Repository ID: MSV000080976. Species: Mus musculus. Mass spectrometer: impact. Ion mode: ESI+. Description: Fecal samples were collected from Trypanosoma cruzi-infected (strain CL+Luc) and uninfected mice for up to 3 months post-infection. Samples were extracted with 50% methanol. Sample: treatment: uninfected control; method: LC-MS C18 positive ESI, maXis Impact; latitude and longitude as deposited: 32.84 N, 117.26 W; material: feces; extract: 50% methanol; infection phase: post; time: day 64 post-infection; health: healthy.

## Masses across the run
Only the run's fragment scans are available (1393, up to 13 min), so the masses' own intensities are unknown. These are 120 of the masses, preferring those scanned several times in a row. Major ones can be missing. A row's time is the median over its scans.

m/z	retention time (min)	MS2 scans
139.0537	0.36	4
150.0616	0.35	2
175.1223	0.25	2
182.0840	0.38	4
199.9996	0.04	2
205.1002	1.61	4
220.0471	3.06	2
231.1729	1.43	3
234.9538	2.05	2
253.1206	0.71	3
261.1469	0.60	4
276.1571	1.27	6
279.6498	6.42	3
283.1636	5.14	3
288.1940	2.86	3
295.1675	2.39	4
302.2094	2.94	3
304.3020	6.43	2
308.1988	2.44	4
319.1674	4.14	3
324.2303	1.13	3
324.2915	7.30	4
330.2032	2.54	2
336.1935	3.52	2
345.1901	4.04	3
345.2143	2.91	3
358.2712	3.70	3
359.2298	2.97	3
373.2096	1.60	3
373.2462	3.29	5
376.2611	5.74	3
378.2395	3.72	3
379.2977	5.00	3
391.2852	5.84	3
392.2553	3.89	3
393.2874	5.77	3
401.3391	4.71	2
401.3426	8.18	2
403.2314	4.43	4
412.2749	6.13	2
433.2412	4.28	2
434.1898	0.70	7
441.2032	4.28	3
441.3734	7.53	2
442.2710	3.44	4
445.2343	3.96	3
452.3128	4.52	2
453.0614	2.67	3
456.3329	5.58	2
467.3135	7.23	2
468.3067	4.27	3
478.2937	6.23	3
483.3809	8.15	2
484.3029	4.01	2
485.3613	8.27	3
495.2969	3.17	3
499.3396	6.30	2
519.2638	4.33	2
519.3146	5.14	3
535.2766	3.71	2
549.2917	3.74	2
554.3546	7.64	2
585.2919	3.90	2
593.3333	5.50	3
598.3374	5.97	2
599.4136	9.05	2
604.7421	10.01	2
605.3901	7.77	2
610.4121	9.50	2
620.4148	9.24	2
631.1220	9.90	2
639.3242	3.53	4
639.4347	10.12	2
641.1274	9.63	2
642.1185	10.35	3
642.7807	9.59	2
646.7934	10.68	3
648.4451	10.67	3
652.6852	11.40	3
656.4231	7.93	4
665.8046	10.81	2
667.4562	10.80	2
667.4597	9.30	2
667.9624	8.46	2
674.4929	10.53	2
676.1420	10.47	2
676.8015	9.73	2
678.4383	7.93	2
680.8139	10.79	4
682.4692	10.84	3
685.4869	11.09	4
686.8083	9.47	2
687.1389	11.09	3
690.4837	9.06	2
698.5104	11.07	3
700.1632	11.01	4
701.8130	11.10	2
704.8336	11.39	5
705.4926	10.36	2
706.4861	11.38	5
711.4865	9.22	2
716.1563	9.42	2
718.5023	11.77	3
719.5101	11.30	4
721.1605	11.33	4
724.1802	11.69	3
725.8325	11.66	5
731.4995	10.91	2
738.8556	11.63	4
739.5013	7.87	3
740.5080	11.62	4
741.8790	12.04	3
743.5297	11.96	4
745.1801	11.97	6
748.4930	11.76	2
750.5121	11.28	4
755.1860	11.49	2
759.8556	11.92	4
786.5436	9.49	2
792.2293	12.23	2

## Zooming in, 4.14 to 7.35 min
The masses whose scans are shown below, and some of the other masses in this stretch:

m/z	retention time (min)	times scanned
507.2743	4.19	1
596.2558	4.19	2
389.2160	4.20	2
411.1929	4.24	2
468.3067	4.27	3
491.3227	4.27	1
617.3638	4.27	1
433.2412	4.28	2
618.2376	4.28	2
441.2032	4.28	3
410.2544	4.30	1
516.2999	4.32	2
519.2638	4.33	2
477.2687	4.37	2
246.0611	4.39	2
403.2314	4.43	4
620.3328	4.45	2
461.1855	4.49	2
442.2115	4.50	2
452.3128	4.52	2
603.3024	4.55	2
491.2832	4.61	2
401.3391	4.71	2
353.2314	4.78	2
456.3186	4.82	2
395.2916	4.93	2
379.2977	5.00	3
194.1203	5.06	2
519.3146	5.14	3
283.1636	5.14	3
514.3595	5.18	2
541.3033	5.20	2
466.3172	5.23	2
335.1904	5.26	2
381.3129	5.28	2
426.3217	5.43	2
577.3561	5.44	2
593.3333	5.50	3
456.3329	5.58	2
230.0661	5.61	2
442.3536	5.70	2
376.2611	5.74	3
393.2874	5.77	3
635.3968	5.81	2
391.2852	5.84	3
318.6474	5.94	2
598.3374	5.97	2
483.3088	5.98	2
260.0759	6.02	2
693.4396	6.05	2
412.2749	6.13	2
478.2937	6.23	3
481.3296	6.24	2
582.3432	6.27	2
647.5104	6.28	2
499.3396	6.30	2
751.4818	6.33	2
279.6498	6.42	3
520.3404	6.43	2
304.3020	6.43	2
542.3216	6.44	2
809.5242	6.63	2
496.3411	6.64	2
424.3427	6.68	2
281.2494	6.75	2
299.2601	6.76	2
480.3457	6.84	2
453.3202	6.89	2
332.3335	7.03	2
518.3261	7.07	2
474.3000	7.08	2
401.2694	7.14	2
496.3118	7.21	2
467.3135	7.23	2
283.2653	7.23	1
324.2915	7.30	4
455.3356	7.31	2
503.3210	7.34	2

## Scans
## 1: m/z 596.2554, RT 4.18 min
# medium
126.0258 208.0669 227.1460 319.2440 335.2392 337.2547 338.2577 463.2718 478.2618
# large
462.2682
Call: [M+H]+ of C26H45NO10S2; a weak lead is 3-Sulfocholyltaurine, CC(CCC(=O)NCCS(=O)(=O)O)C1CCC2C3C(O)CC4CC(OS(=O)(=O)O)CCC4(C)C3CC(O)C12C or something close to it. Estimated probability 0.52. Class: Steroids and steroid derivatives.
Possible structures for C26H45NO10S2 [M+H]+ (probability):
3-Sulfocholyltaurine, CC(CCC(=O)NCCS(=O)(=O)O)C1CCC2C3C(O)CC4CC(OS(=O)(=O)O)CCC4(C)C3CC(O)C12C: 40%
CC(CCC(=O)NCCS(=O)(=O)O)C1CCC2C3C(OS(=O)(=O)O)CC4CC(O)CCC4(C)C3CC(O)C12C: 13%
CC(CCC(=O)NCCS(=O)(=O)O)C1CCC2C3C(OS(=O)(=O)O)C(O)C4CC(O)CCC4(C)C3CCC12C: 6%
something else: 41%
Peak formulas, by exact mass:
337.2547 = C24H33O+
335.2392 = C24H31O+
319.2440 = C24H31+
227.1460 = C16H19O+
208.0669 = C7H14NO4S+

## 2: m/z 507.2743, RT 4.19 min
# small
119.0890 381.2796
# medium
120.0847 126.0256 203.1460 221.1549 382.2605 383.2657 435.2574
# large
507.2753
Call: Best ion formula, uncertain: C23H43N2O8S+. Estimated probability 0.51.
Peak formulas, by exact mass:
507.2753 = C23H43N2O8S+ (precursor)
435.2574 = C20H39N2O6S+
382.2605 = C21H36NO5+
221.1549 = C14H21O2+
203.1460 = C14H19O+
120.0847 = C5H14NS+
119.0890 = C6H15S+

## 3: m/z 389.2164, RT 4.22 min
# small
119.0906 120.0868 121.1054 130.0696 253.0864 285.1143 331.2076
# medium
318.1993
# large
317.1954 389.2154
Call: Best ion formula, uncertain: C17H34NaO8+. A better scan would help confirm this. Estimated probability 0.75.
Possible structures for C17H34O8 [M+Na]+ (probability):
CCCCOCCOCCOCCOCCOCCOCCC(=O)O: 27%
something else: 73%
Peak formulas, by exact mass:
389.2154 = C17H34NaO8+ (precursor)
317.1954 = C14H30NaO6+

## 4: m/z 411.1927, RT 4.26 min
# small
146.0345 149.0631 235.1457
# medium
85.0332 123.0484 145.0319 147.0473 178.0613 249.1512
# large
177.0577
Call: The ion is C23H27N2O5+. A better scan would help confirm this.

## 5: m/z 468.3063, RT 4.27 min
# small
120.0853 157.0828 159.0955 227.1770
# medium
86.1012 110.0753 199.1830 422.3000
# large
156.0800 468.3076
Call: Best ion formula, uncertain: C24H42N3O6+. A better scan would help confirm this.

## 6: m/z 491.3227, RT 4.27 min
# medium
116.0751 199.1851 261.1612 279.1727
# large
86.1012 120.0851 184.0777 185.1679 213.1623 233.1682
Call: Likely formula C26H42N4O5 ([M+H]+, ion C26H43N4O5+). Estimated probability 0.95. Class: Polypeptides.
Peak formulas, by exact mass:
279.1727 = C15H23N2O3+
261.1612 = C15H21N2O2+
233.1682 = C14H21N2O+
213.1623 = C11H21N2O2+
185.1679 = C10H21N2O+
184.0777 = C12H10NO+

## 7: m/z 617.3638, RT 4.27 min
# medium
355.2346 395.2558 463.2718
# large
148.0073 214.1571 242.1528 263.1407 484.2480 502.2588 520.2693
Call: Likely formula C31H48N6O7 ([M+H]+, ion C31H49N6O7+). Estimated probability 0.86. Class: Polypeptides. A better scan would help confirm this.
Peak formulas, by exact mass:
502.2588 = C26H36N3O7+
484.2480 = C26H34N3O6+
263.1407 = C14H19N2O3+
242.1528 = C11H20N3O3+
214.1571 = C10H20N3O2+

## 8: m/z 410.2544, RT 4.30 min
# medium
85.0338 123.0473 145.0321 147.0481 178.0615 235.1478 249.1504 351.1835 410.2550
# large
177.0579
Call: Best ion formula, uncertain: C22H36NO6+.

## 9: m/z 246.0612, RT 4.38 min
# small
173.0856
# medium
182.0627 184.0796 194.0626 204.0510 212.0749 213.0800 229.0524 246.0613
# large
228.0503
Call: Likely formula C13H11NO2S ([M+H]+, ion C13H12NO2S+). Estimated probability 0.97.
Peak formulas, by exact mass:
246.0613 = C13H12NO2S+ (precursor)
228.0503 = C13H10NOS+
204.0510 = C11H10NOS+
194.0626 = C13H8NO+
182.0627 = C12H8NO+

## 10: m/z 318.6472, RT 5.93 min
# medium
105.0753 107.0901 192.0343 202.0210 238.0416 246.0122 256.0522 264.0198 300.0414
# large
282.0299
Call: Unassigned.

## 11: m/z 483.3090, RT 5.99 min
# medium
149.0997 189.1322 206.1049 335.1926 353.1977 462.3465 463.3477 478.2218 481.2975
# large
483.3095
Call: Unassigned.

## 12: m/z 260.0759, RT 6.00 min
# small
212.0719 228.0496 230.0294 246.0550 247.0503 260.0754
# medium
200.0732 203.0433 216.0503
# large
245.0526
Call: Likely formula C14H13NO2S ([M+H]+, ion C14H14NO2S+). Estimated probability 0.88.
Peak formulas, by exact mass:
260.0754 = C14H14NO2S+ (precursor)
230.0294 = C12H8NO2S+
228.0496 = C13H10NOS+
216.0503 = C12H10NOS+
212.0719 = C13H10NO2+
200.0732 = C12H10NO2+

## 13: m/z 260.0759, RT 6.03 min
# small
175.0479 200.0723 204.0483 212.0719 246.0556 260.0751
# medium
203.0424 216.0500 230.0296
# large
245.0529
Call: Likely formula C14H13NO2S ([M+H]+, ion C14H14NO2S+). Estimated probability 0.88.
Peak formulas, by exact mass:
260.0751 = C14H14NO2S+ (precursor)
230.0296 = C12H8NO2S+
216.0500 = C12H10NOS+
212.0719 = C13H10NO2+
200.0723 = C12H10NO2+

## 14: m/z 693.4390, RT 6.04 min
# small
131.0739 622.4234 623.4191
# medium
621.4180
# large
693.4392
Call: Likely formula C33H66O13 ([M+Na]+, ion C33H66NaO13+). This ion alone may not settle the call. Estimated probability 0.74.
Peak formulas, by exact mass:
693.4392 = C33H66NaO13+ (precursor)
621.4180 = C30H62NaO11+

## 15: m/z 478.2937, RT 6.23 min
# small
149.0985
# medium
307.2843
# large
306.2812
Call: [M+H]+ of C23H44NO7P; a weak lead is GP-NAE 18:2, CCCCCC=CCC=CCCCCCCCC(=O)NCCOP(=O)(O)OCC(O)CO or something close to it. Estimated probability 0.53. Class: Glycerophospholipids.
Peak formulas, by exact mass:
306.2812 = C20H36NO+

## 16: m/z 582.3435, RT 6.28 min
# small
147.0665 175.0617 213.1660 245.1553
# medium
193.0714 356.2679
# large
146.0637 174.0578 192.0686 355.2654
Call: Likely formula C34H47NO7 ([M+H]+, ion C34H48NO7+). Estimated probability 0.90. Class: Steroids and steroid derivatives. A better scan would help confirm this.
Possible structures for C34H47NO7 [M+H]+ (probability):
CC(CCC(=O)O)C1CCC2C3C(O)CC4CC(OC(=O)CC5C(=O)Nc6ccccc65)CCC4(C)C3CC(O)C12C (in silico): 13%
something else: 87%
Peak formulas, by exact mass:
355.2654 = C24H35O2+
245.1553 = C16H21O2+
213.1660 = C16H21+
192.0686 = C10H10NO3+
174.0578 = C10H8NO2+

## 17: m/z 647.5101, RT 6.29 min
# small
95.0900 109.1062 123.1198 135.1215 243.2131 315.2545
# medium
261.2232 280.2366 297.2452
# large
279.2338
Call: Best ion formula, uncertain: C36H71O9+. Estimated probability 0.57.
Peak formulas, by exact mass:
315.2545 = C18H35O4+
297.2452 = C18H33O3+
279.2338 = C18H31O2+
261.2232 = C18H29O+
243.2131 = C18H27+

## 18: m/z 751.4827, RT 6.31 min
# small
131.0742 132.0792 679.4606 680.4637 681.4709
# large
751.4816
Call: Best ion formula, uncertain: C36H72NaO14+. This ion alone may not settle the call. Estimated probability 0.73.
Peak formulas, by exact mass:
751.4816 = C36H72NaO14+ (precursor)
679.4606 = C33H68NaO12+

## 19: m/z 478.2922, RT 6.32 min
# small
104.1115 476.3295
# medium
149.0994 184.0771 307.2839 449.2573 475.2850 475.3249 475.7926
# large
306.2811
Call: The ion is C23H45NO7P+. Estimated probability 0.96. Class: Glycerophospholipids. A better scan would help confirm this.
Peak formulas, by exact mass:
306.2811 = C20H36NO+
184.0771 = C12H10NO+

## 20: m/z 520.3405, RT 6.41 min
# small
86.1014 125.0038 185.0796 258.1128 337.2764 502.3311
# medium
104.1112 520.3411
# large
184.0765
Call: [M+H]+ of LPC 18:2, C26H50NO7P; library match, given at the level the spectrum supports. Compound class: lysophosphatidylcholine.
Peak formulas, by exact mass:
520.3411 = C26H51NO7P+ (precursor)
502.3311 = C26H49NO6P+

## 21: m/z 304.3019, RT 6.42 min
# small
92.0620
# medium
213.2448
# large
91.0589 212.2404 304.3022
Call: Best ion formula, uncertain: C21H38N+. A better scan would help confirm this.

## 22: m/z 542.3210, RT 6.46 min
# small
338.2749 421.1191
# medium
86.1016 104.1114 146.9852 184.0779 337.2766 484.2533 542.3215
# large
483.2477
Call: Comes out with scan 20, and together they fit one molecule, C26H50NO7P, as [M+H]+ there and [M+Na]+ here. So this ion is probably C26H50NNaO7P+.

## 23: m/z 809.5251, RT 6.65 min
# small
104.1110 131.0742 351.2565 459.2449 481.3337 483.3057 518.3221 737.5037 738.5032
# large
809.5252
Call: Best ion formula, uncertain: C39H78NaO15+. This ion alone may not settle the call.

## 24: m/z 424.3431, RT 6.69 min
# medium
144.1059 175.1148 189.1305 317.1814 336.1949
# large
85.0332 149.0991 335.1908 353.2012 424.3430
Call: Best ion formula, uncertain: C25H46NO4+. A better scan would help confirm this. Much of the strong signal is not assigned to this ion.

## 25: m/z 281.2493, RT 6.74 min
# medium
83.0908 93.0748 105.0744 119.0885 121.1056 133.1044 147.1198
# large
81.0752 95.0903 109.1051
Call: The ion is C18H33O2+. Much of the strong signal is not assigned to this ion.

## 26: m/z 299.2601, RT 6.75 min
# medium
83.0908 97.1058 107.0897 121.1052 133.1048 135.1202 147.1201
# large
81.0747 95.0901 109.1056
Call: Best ion formula, uncertain: C18H35O3+. A better scan would help confirm this. Much of the strong signal is not assigned to this ion.

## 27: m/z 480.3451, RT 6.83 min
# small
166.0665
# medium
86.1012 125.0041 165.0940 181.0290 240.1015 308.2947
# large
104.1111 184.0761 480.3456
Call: Likely formula C24H50NO6P ([M+H]+, ion C24H51NO6P+). Estimated probability 0.96. Class: Glycerophospholipids.
Peak formulas, by exact mass:
480.3456 = C24H51NO6P+ (precursor)
308.2947 = C20H38NO+
240.1015 = C8H19NO5P+
165.0940 = C10H13O2+

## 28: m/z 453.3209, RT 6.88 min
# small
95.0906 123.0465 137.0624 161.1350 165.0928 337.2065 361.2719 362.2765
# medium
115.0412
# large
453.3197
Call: Likely formula C24H46O6 ([M+Na]+, ion C24H46NaO6+). A better scan would help confirm this. Estimated probability 0.85.
Peak formulas, by exact mass:
453.3197 = C24H46NaO6+ (precursor)
361.2719 = C21H38NaO3+
165.0928 = C10H13O2+
161.1350 = C12H17+
137.0624 = C8H9O2+
123.0465 = C7H7O2+
115.0412 = C5H7O3+

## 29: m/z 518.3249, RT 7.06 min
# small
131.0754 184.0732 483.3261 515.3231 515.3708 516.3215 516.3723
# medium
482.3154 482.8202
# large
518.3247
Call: Best ion formula, uncertain: C26H49NO7P+. A better scan would help confirm this.

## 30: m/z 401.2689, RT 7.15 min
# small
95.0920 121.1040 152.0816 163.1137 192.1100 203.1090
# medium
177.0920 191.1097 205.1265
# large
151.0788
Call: Best ion formula, uncertain: C25H37O4+. A better scan would help confirm this. Much of the strong signal is not assigned to this ion.

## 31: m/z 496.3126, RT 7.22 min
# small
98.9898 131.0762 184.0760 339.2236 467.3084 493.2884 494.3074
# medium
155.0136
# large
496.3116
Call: Best ion formula, uncertain: C24H48O8P+. The selected precursor is its M+1 isotope peak. Estimated probability 0.60.

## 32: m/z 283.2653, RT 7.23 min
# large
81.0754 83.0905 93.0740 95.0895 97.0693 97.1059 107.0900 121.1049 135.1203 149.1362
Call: Best ion formula, uncertain: C18H35O2+. A better scan would help confirm this. Much of the strong signal is not assigned to this ion.

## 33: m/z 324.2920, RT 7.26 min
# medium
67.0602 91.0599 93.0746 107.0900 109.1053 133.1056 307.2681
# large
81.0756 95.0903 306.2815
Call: The ion is C20H38NO2+. A better scan would help confirm this. Much of the strong signal is not assigned to this ion.

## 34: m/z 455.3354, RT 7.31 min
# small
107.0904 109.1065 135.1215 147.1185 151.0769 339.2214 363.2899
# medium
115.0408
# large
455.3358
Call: Likely formula C24H48O6 ([M+Na]+, ion C24H48NaO6+). Estimated probability 0.96.
Peak formulas, by exact mass:
455.3358 = C24H48NaO6+ (precursor)
151.0769 = C9H11O2+
147.1185 = C11H15+
115.0408 = C5H7O3+

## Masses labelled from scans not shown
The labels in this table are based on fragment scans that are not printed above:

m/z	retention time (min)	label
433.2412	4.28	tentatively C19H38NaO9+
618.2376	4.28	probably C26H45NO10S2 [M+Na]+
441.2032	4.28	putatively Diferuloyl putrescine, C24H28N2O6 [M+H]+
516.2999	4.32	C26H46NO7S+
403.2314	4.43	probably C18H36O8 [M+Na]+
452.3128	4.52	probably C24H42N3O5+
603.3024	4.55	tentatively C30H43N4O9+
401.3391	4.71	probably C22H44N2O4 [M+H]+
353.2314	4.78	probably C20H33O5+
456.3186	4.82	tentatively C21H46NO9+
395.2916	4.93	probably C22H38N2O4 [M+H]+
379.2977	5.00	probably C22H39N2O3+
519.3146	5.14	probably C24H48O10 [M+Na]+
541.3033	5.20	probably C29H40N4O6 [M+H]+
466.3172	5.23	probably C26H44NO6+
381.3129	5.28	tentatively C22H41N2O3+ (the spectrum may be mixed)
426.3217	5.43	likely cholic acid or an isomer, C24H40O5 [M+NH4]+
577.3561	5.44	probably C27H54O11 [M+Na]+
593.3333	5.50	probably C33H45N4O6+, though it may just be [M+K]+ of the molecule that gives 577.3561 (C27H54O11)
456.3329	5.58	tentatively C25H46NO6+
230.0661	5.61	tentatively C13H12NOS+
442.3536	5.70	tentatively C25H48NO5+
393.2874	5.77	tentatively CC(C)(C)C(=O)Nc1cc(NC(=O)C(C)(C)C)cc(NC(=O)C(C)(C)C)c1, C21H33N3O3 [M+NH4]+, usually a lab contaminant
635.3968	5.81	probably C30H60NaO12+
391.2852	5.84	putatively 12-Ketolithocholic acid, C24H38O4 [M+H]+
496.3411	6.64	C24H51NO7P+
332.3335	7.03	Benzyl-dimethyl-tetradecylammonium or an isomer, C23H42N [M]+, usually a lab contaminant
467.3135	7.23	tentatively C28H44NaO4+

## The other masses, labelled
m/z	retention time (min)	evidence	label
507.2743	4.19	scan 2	tentatively C23H43N2O8S+
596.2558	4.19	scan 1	tentatively 3-Sulfocholyltaurine or an isomer, C26H45NO10S2 [M+H]+
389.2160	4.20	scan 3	tentatively C17H34NaO8+
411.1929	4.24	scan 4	probably C23H27N2O5+
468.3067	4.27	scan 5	tentatively C24H42N3O6+
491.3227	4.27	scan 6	probably C26H42N4O5 [M+H]+
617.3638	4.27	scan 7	probably C31H48N6O7 [M+H]+
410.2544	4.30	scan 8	tentatively C22H36NO6+
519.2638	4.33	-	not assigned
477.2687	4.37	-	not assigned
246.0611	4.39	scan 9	probably C13H11NO2S [M+H]+
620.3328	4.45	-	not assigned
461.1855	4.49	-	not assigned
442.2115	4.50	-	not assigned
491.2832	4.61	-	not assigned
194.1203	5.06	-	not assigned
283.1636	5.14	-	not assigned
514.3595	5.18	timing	probably [M+NH4]+ of the molecule that gives 519.3146 (C24H48O10)
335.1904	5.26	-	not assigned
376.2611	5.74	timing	probably [M+H]+ of the molecule that gives 393.2874 (C21H33N3O3), usually a lab contaminant
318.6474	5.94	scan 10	not assigned
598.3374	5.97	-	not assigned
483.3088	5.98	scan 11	not assigned
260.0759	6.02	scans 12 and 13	probably C14H13NO2S [M+H]+
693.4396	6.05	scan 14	probably C33H66O13 [M+Na]+
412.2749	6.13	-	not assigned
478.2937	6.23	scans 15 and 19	tentatively GP-NAE 18:2 or an isomer, C23H44NO7P [M+H]+
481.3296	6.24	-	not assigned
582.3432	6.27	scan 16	probably C34H47NO7 [M+H]+
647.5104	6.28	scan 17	tentatively C36H71O9+
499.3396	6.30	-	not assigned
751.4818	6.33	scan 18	tentatively C36H72NaO14+
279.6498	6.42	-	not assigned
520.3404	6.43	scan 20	putatively LPC 18:2, C26H50NO7P [M+H]+
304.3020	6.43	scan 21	tentatively C21H38N+
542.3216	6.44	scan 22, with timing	probably [M+Na]+ of the molecule that gives 520.3404 (putatively LPC 18:2)
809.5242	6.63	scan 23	tentatively C39H78NaO15+
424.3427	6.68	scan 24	tentatively C25H46NO4+ (the spectrum may be mixed)
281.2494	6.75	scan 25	probably C18H33O2+ (the spectrum may be mixed)
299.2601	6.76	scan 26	tentatively C18H35O3+ (the spectrum may be mixed)
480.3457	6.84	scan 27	probably C24H50NO6P [M+H]+
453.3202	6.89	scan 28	probably C24H46O6 [M+Na]+
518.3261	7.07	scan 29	tentatively C26H49NO7P+
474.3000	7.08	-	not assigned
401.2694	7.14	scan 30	tentatively C25H37O4+ (the spectrum may be mixed)
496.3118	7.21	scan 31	perhaps an isotope peak of C24H48O8P+
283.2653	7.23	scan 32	tentatively C18H35O2+ (the spectrum may be mixed)
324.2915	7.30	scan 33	probably C20H38NO2+ (the spectrum may be mixed)
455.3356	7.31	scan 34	probably C24H48O6 [M+Na]+
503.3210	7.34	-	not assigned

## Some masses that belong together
- At 5.14 min, 2 masses probably come from one molecule, C24H48O10: 519.3146 [M+Na]+ and 514.3595 [M+NH4]+.
- At 5.77 min, 2 masses probably come from one molecule, tentatively CC(C)(C)C(=O)Nc1cc(NC(=O)C(C)(C)C)cc(NC(=O)C(C)(C)C)c1 (C21H33N3O3), usually a lab contaminant: 393.2874 [M+NH4]+ and 376.2611 [M+H]+.
- At 6.43 min, 2 masses probably come from one molecule, putatively LPC 18:2 (C26H50NO7P): 520.3404 [M+H]+ and 542.3216 [M+Na]+.